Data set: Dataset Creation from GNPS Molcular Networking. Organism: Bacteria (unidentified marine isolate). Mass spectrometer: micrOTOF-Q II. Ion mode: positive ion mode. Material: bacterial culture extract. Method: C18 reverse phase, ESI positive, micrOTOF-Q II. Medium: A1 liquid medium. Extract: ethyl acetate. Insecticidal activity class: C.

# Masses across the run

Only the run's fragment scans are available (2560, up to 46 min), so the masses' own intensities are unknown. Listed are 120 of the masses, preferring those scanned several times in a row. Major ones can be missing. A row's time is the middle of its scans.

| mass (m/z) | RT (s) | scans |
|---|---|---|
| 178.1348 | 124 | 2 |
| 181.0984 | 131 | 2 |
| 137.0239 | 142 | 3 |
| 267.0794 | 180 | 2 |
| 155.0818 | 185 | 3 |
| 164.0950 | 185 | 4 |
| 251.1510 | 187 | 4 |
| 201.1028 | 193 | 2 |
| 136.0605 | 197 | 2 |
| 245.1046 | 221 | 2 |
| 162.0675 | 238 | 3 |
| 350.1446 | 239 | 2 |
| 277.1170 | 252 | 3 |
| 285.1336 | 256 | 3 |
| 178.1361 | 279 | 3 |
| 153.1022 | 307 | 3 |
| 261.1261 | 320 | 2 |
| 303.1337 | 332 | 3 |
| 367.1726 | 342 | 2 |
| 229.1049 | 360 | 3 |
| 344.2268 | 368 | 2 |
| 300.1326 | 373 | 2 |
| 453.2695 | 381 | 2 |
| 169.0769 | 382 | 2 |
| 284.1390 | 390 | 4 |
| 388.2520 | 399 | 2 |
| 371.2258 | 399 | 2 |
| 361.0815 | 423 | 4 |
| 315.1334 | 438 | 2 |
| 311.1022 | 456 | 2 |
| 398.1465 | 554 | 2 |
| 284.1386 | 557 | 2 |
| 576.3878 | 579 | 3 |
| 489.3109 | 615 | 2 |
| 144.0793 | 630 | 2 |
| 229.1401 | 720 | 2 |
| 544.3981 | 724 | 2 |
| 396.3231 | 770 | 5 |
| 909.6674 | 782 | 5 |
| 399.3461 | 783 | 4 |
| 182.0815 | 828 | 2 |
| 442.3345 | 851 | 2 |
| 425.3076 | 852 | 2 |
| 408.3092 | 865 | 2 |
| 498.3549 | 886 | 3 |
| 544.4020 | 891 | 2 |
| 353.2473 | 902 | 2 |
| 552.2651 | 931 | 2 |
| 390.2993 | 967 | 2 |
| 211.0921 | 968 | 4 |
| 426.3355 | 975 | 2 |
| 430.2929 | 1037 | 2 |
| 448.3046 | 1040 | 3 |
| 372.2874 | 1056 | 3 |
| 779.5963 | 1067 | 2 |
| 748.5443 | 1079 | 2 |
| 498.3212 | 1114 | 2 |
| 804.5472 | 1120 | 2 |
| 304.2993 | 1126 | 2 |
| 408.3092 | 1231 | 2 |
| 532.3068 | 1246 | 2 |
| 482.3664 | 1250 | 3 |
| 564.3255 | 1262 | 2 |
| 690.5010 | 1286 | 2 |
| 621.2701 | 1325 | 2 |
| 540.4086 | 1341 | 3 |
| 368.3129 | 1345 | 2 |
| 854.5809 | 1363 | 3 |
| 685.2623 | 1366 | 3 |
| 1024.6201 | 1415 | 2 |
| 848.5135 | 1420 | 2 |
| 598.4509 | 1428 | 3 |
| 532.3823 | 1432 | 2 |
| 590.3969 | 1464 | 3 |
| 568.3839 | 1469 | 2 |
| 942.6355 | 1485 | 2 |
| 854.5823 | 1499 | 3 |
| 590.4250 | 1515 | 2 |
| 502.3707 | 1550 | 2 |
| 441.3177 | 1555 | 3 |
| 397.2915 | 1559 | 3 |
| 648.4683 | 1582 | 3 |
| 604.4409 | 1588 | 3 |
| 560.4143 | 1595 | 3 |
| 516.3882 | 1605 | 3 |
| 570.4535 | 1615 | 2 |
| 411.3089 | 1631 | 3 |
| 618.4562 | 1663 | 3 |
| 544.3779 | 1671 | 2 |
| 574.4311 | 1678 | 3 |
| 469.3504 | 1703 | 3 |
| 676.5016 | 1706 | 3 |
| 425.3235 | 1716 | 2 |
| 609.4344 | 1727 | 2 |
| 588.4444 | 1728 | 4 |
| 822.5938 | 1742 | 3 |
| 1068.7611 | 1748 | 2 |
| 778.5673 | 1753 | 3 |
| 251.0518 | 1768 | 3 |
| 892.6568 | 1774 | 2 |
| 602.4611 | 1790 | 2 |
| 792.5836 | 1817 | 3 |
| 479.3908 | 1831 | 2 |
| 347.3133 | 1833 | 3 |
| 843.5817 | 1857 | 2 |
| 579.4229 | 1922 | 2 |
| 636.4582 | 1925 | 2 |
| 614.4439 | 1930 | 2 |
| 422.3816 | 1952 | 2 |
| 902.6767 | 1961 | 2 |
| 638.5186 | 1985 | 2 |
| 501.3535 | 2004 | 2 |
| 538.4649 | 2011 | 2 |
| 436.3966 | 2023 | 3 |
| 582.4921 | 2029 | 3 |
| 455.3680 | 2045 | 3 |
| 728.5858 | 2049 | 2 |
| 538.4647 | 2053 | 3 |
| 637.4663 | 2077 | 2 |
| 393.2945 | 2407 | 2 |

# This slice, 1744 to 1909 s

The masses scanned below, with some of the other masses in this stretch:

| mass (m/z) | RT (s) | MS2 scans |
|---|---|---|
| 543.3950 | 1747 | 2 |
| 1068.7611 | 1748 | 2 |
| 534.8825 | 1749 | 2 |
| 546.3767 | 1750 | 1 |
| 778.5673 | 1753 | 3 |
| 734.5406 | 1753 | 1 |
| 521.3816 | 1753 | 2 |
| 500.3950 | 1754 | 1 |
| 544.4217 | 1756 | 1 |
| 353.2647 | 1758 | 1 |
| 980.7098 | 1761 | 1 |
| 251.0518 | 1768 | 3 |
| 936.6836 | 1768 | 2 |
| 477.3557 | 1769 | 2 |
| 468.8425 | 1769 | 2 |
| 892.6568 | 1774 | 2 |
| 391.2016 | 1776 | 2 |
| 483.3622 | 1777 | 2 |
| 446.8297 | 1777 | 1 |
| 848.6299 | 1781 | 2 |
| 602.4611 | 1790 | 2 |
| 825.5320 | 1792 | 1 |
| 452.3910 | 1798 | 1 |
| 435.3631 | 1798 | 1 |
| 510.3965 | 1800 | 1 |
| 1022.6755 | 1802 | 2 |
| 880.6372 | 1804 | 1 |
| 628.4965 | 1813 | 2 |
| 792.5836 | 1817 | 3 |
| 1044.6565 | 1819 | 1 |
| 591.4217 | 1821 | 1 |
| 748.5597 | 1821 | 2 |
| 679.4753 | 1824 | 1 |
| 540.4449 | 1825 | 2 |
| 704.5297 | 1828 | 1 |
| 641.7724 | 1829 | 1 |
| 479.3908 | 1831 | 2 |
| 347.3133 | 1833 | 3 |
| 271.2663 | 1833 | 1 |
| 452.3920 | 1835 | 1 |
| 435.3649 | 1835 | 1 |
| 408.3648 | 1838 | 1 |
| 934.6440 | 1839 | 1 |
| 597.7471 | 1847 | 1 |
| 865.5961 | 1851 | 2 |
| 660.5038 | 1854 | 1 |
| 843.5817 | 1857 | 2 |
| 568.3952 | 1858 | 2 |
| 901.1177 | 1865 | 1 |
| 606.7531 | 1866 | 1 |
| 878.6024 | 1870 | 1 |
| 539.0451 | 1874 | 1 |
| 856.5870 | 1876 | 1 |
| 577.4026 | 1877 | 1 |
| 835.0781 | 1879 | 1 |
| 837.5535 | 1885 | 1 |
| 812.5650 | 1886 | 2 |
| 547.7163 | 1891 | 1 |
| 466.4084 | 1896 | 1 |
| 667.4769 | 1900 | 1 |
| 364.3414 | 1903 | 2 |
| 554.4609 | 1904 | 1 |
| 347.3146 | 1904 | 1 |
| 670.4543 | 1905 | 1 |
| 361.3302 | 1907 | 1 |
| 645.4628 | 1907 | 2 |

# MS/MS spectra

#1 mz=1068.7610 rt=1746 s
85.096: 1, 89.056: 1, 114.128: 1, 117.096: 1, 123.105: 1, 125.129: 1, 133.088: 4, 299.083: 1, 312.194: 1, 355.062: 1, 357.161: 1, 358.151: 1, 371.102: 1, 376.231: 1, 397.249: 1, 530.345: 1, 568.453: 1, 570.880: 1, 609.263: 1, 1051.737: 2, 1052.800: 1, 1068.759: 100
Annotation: Losses from the precursor: NH3 to 1051.737. By mass alone: 114.128 C7H16N+. No confident formula. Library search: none.

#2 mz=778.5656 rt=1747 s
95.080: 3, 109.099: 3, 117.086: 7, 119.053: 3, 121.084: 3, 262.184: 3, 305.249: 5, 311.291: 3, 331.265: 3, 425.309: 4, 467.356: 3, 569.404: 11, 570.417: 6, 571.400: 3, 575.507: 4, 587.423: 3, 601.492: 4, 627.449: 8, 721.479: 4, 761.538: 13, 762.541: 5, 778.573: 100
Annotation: Losses from the precursor: NH3 to 761.538. By mass alone: 121.084 C5H13O3+. No confident formula. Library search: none.

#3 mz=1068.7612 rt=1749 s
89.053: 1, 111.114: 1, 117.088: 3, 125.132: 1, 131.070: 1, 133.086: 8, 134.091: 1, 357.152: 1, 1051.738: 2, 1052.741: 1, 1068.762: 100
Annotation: Losses from the precursor: NH3 to 1051.738. By mass alone: 125.132 C9H17+, 111.114 C8H15+. No confident formula. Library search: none.

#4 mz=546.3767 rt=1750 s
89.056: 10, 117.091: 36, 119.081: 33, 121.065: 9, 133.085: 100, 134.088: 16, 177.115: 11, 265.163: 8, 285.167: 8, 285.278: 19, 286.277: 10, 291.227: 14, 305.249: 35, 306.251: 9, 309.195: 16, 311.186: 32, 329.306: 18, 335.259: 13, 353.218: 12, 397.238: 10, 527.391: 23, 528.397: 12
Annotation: Tentative formulas, best first: C27H52N3O8+, score 0.10. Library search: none.

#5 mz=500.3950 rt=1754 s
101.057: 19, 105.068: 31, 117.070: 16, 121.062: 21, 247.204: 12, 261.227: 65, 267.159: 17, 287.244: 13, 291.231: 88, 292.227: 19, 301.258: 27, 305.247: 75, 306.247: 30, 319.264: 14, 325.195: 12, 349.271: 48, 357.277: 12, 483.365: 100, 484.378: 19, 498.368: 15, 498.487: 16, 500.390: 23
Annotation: Losses from the precursor: NH3 to 483.365. No confident formula. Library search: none.

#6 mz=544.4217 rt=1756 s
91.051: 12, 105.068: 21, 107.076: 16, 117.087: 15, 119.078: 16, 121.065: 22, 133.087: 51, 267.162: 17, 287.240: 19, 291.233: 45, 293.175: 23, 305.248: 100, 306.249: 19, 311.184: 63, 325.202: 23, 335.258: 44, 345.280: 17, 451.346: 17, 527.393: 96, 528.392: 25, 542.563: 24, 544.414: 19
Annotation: Best ion formula, uncertain: C30H58NO7+.

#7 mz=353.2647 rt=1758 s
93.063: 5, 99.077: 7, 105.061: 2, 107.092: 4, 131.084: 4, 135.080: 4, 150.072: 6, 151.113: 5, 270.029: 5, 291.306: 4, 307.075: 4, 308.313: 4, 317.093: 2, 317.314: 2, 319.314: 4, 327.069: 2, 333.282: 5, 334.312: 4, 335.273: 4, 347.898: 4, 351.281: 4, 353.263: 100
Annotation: Best ion formula, uncertain: C19H38NaO4+. This ion alone may not settle the call.

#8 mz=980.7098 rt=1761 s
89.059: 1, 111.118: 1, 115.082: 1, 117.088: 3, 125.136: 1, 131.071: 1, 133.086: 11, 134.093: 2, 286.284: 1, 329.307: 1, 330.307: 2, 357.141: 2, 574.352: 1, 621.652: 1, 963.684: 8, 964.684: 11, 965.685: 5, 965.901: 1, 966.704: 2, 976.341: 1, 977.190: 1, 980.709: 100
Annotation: Losses from the precursor: NH3 to 963.684. By mass alone: 89.059 C4H9O2+. No confident formula. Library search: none.

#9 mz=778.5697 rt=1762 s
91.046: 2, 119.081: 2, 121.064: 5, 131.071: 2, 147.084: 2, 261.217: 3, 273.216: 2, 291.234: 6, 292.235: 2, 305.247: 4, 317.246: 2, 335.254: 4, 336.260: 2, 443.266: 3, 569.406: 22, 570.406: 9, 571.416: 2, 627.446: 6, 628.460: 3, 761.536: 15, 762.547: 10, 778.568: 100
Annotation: Losses from the precursor: NH3 to 761.536. No confident formula. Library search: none.

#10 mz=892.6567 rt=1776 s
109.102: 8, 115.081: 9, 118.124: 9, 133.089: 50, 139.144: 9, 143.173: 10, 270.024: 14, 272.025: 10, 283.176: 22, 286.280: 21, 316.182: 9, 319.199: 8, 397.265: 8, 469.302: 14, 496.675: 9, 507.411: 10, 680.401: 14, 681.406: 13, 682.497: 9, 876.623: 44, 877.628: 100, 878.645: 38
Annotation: By mass alone: 118.124 C6H16NO+, 109.102 C8H13+. No confident formula. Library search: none.

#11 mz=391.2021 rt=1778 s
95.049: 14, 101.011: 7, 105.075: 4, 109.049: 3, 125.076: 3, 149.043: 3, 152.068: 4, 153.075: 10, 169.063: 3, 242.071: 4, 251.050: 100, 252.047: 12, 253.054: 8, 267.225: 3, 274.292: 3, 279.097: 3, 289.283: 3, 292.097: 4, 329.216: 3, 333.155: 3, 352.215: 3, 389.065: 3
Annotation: Best ion formula, uncertain: C22H32O4P+. Some main peaks are unassigned, so the spectrum may be mixed.

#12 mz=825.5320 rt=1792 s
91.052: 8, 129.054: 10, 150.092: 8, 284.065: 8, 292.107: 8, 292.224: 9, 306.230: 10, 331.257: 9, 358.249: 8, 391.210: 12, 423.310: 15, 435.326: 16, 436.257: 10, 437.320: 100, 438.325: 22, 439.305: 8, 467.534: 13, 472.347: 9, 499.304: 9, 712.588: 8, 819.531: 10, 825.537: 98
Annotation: Best ion formula, uncertain: C40H82KO14+. This ion alone may not settle the call. Confidence 0.70.
Assigned peaks: 91.052 = C7H7+; 129.054 = C6H9O3+; 423.310 = C25H43O5+; 439.305 = C25H43O6+; 499.304 = C23H47O11+; 825.537 = C40H82KO14+ precursor

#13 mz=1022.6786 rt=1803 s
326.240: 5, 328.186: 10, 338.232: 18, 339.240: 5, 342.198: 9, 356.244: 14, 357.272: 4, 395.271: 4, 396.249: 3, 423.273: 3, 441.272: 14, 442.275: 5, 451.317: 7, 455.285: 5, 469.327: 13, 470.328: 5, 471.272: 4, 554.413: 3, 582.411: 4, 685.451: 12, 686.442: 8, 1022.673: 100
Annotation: C52H92N7O13+; most likely C52H91N7O13 as [M+H]+. No structure assigned. Confidence 0.93. Likely class: Peptidomimetics. This scan alone may not settle the call.
Structure candidates for C52H91N7O13 [M+H]+, most likely first: CCC(C)C1NC(=O)C(CC(C)C)NC(=O)C(CC(=O)O)NC(=O)C(C(C)C)NC(=O)C(CC(C)C)NC(=O)C(CC(C)C)NC(=O)C(CCC(=O)O)NC(=O)CC(CCCCCCCCC(C)C)OC1=O: 0.08; Surfactin B, CC(C)CCCCCCCCC1CC(=O)NC(CCC(=O)O)C(=O)NC(CC(C)C)C(=O)NC(CC(C)C)C(=O)NC(C(C)C)C(=O)NC(CC(=O)O)C(=O)NC(CC(C)C)C(=O)NC(CC(C)C)C(=O)O1: 0.07; Surfactin, CCCCCCCCCCCC1CC(=O)NC(CCC(=O)O)C(=O)NC(CC(C)C)C(=O)NC(CC(C)C)C(=O)NC(C(C)C)C(=O)NC(CC(=O)O)C(=O)NC(CC(C)C)C(=O)NC(CC(C)C)C(=O)O1: 0.03; none of these: 0.82

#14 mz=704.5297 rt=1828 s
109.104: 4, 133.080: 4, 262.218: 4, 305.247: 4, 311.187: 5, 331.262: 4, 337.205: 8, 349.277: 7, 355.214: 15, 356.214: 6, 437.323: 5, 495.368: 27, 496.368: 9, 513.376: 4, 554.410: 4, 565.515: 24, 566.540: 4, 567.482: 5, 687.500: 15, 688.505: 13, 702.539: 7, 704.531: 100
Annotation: Losses from the precursor: NH3 to 687.500. No confident formula. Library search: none.

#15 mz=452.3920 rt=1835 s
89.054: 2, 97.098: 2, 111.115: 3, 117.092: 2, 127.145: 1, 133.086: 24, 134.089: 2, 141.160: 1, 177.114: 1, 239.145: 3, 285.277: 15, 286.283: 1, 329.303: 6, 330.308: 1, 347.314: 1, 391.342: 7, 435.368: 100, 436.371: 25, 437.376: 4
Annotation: [M+NH4]+ of C24H50O6; a weak lead is CCCCCCCCCCCCCCOCCOCCOCCOCCOCCO or something close to it. Confidence 0.64. Likely class: Organooxygen compounds.
Assigned peaks: 391.342 = C22H47O5+ loss of C2H7NO; 435.368 = C24H51O6+ loss of NH3

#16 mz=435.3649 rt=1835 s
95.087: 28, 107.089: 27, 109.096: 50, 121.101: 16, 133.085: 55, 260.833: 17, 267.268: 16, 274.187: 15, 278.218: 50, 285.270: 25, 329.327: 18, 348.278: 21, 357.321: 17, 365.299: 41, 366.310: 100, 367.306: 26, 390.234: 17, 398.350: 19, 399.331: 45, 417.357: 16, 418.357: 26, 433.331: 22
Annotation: Comes out with scan 15, and the two masses fit one molecule, C24H50O6, as [M+NH4]+ there and [M+H]+ here. So this ion is probably C24H51O6+.

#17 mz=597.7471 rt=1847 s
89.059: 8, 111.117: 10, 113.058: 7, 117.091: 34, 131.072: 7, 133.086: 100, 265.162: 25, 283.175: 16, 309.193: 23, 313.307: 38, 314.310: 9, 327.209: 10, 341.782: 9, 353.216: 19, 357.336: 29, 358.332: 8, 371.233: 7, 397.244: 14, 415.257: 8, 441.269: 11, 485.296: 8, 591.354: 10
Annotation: By mass alone: 111.117 C8H15+, 89.059 C4H9O2+. No confident formula. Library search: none.

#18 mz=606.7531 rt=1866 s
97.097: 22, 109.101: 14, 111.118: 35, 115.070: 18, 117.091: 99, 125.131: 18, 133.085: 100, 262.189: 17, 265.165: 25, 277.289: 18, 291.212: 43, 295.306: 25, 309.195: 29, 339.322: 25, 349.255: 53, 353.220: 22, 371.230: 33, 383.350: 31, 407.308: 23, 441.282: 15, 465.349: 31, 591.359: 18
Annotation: By mass alone: 125.131 C9H17+, 111.118 C8H15+. No confident formula. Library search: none.

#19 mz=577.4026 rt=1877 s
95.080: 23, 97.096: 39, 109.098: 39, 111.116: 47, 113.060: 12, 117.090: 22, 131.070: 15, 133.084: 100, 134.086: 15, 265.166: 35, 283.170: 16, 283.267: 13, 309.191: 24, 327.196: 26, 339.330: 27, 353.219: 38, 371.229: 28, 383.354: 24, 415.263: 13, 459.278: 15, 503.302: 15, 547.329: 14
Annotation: By mass alone: 111.116 C8H15+. No confident formula. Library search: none.

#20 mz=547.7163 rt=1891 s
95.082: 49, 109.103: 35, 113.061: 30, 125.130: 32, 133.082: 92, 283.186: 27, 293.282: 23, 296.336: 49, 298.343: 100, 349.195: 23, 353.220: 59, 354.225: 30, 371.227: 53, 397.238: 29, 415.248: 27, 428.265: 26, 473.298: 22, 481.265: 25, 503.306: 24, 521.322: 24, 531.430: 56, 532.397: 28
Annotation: By mass alone: 125.130 C9H17+, 113.061 C6H9O2+. No confident formula. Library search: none.

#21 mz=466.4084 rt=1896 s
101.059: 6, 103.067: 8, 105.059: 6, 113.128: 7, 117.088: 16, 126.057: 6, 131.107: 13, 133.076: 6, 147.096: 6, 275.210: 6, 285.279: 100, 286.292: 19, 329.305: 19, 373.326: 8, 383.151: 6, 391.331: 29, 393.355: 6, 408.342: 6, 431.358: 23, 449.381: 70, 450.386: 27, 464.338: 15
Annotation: Losses from the precursor: NH3 to 449.381. No confident formula. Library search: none.

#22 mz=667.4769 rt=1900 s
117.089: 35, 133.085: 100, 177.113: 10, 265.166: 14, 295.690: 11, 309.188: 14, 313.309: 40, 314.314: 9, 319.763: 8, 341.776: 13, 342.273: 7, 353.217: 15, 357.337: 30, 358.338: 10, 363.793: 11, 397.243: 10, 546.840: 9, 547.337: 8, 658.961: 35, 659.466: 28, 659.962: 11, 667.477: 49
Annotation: No confident formula. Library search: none.

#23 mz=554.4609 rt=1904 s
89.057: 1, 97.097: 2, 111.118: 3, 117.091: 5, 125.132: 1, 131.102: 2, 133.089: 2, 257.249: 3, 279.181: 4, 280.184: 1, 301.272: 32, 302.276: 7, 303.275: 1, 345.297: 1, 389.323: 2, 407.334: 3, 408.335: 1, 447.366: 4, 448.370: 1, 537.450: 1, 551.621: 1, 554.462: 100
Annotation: C29H64NO8+; most likely C29H60O8 as [M+NH4]+. No structure assigned. Confidence 0.74.
Assigned peaks: 111.118 = C8H15+; 117.091 = C6H13O2+; 257.249 = C16H33O2+; 301.272 = C18H37O3+; 407.334 = C22H47O6+ loss of C7H17NO2; 554.462 = C29H64NO8+ precursor

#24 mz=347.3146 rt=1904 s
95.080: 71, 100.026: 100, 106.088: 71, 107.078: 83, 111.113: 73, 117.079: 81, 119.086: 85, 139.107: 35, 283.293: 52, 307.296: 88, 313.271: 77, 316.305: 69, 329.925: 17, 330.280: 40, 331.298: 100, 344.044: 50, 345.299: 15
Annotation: The ion is C20H43O4+. This ion alone may not settle the call. Some main peaks are unassigned, so the spectrum may be mixed.

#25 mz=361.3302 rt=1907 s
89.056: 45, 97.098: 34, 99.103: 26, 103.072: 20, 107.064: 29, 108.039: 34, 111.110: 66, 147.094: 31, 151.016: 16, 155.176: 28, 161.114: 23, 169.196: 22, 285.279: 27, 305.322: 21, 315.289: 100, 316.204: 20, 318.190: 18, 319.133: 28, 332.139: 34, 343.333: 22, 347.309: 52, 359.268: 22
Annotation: Losses from the precursor: C2H6O to 315.289. By mass alone: 169.196 C12H25+. No confident formula. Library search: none.

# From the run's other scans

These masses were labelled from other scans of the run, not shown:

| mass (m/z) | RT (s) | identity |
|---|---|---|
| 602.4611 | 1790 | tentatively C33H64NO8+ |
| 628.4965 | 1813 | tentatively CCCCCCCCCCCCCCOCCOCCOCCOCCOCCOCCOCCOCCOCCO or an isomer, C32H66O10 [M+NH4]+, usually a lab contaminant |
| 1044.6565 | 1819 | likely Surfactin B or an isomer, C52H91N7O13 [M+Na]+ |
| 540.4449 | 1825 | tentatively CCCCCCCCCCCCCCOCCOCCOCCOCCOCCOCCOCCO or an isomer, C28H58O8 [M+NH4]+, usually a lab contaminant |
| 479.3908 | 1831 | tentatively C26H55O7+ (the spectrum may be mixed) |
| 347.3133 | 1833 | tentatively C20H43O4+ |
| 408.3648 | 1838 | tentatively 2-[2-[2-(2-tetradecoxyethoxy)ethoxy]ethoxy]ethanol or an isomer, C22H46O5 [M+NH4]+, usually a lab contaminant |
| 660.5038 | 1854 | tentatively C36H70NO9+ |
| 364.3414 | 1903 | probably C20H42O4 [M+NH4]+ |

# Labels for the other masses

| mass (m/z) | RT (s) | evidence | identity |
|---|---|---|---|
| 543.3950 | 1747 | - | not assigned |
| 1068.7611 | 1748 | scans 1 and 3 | not assigned |
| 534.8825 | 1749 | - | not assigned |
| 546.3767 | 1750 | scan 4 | not assigned |
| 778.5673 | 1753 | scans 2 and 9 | not assigned |
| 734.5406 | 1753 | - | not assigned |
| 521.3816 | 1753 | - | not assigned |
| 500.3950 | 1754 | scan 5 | not assigned |
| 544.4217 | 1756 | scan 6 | tentatively C30H58NO7+ |
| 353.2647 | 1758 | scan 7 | tentatively C19H38NaO4+ |
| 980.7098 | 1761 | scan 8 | not assigned |
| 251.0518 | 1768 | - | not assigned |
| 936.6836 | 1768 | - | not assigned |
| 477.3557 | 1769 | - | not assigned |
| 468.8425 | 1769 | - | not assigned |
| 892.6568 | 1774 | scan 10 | not assigned |
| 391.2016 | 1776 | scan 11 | tentatively C22H32O4P+ (the spectrum may be mixed) |
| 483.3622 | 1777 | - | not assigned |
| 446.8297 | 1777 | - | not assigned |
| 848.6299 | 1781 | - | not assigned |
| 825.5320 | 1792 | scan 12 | tentatively C40H82KO14+ |
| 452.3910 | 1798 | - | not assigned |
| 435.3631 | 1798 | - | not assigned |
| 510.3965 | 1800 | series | likely an ethoxylated polymer, in a series with steps of C2H4O |
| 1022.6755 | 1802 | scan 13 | probably C52H91N7O13 [M+H]+ |
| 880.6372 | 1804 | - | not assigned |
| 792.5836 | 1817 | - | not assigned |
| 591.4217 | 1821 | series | likely an ethoxylated polymer, in a series with steps of C2H4O |
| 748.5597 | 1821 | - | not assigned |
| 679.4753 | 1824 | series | likely an ethoxylated polymer, in a series with steps of C2H4O |
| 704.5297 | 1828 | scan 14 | not assigned |
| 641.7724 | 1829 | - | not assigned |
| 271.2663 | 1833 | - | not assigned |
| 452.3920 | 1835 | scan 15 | tentatively CCCCCCCCCCCCCCOCCOCCOCCOCCOCCO or an isomer, C24H50O6 [M+NH4]+, usually a lab contaminant |
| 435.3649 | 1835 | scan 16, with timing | probably [M+H]+ of the molecule that gives 452.3920 (tentatively CCCCCCCCCCCCCCOCCOCCOCCOCCOCCO or an isomer), usually a lab contaminant |
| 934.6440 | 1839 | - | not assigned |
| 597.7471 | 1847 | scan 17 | not assigned |
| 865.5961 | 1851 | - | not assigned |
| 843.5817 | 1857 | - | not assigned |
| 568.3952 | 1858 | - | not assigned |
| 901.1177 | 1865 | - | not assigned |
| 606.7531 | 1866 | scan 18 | not assigned |
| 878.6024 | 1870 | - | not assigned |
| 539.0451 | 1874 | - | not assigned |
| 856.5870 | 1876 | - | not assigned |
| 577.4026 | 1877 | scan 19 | not assigned |
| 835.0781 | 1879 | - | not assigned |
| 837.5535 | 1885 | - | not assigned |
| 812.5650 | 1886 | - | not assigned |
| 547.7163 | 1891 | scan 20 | not assigned |
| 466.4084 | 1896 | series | likely an ethoxylated polymer, in a series with steps of C2H4O |
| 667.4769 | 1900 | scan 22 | not assigned |
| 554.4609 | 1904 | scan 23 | probably C29H60O8 [M+NH4]+, in a PEG-type series, so probably a contaminant |
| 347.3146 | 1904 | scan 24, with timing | probably [M+H]+ of the molecule that gives 364.3414 (C20H42O4) |
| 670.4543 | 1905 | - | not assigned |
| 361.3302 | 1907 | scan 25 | not assigned |
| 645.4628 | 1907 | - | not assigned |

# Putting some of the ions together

- At 1835 s, 2 masses probably come from one molecule, tentatively CCCCCCCCCCCCCCOCCOCCOCCOCCOCCO or an isomer (C24H50O6), usually a lab contaminant: 452.3920 [M+NH4]+ and 435.3649 [M+H]+.
- At 1903 s, 2 masses probably come from one molecule, C20H42O4: 364.3414 [M+NH4]+ and 347.3146 [M+H]+.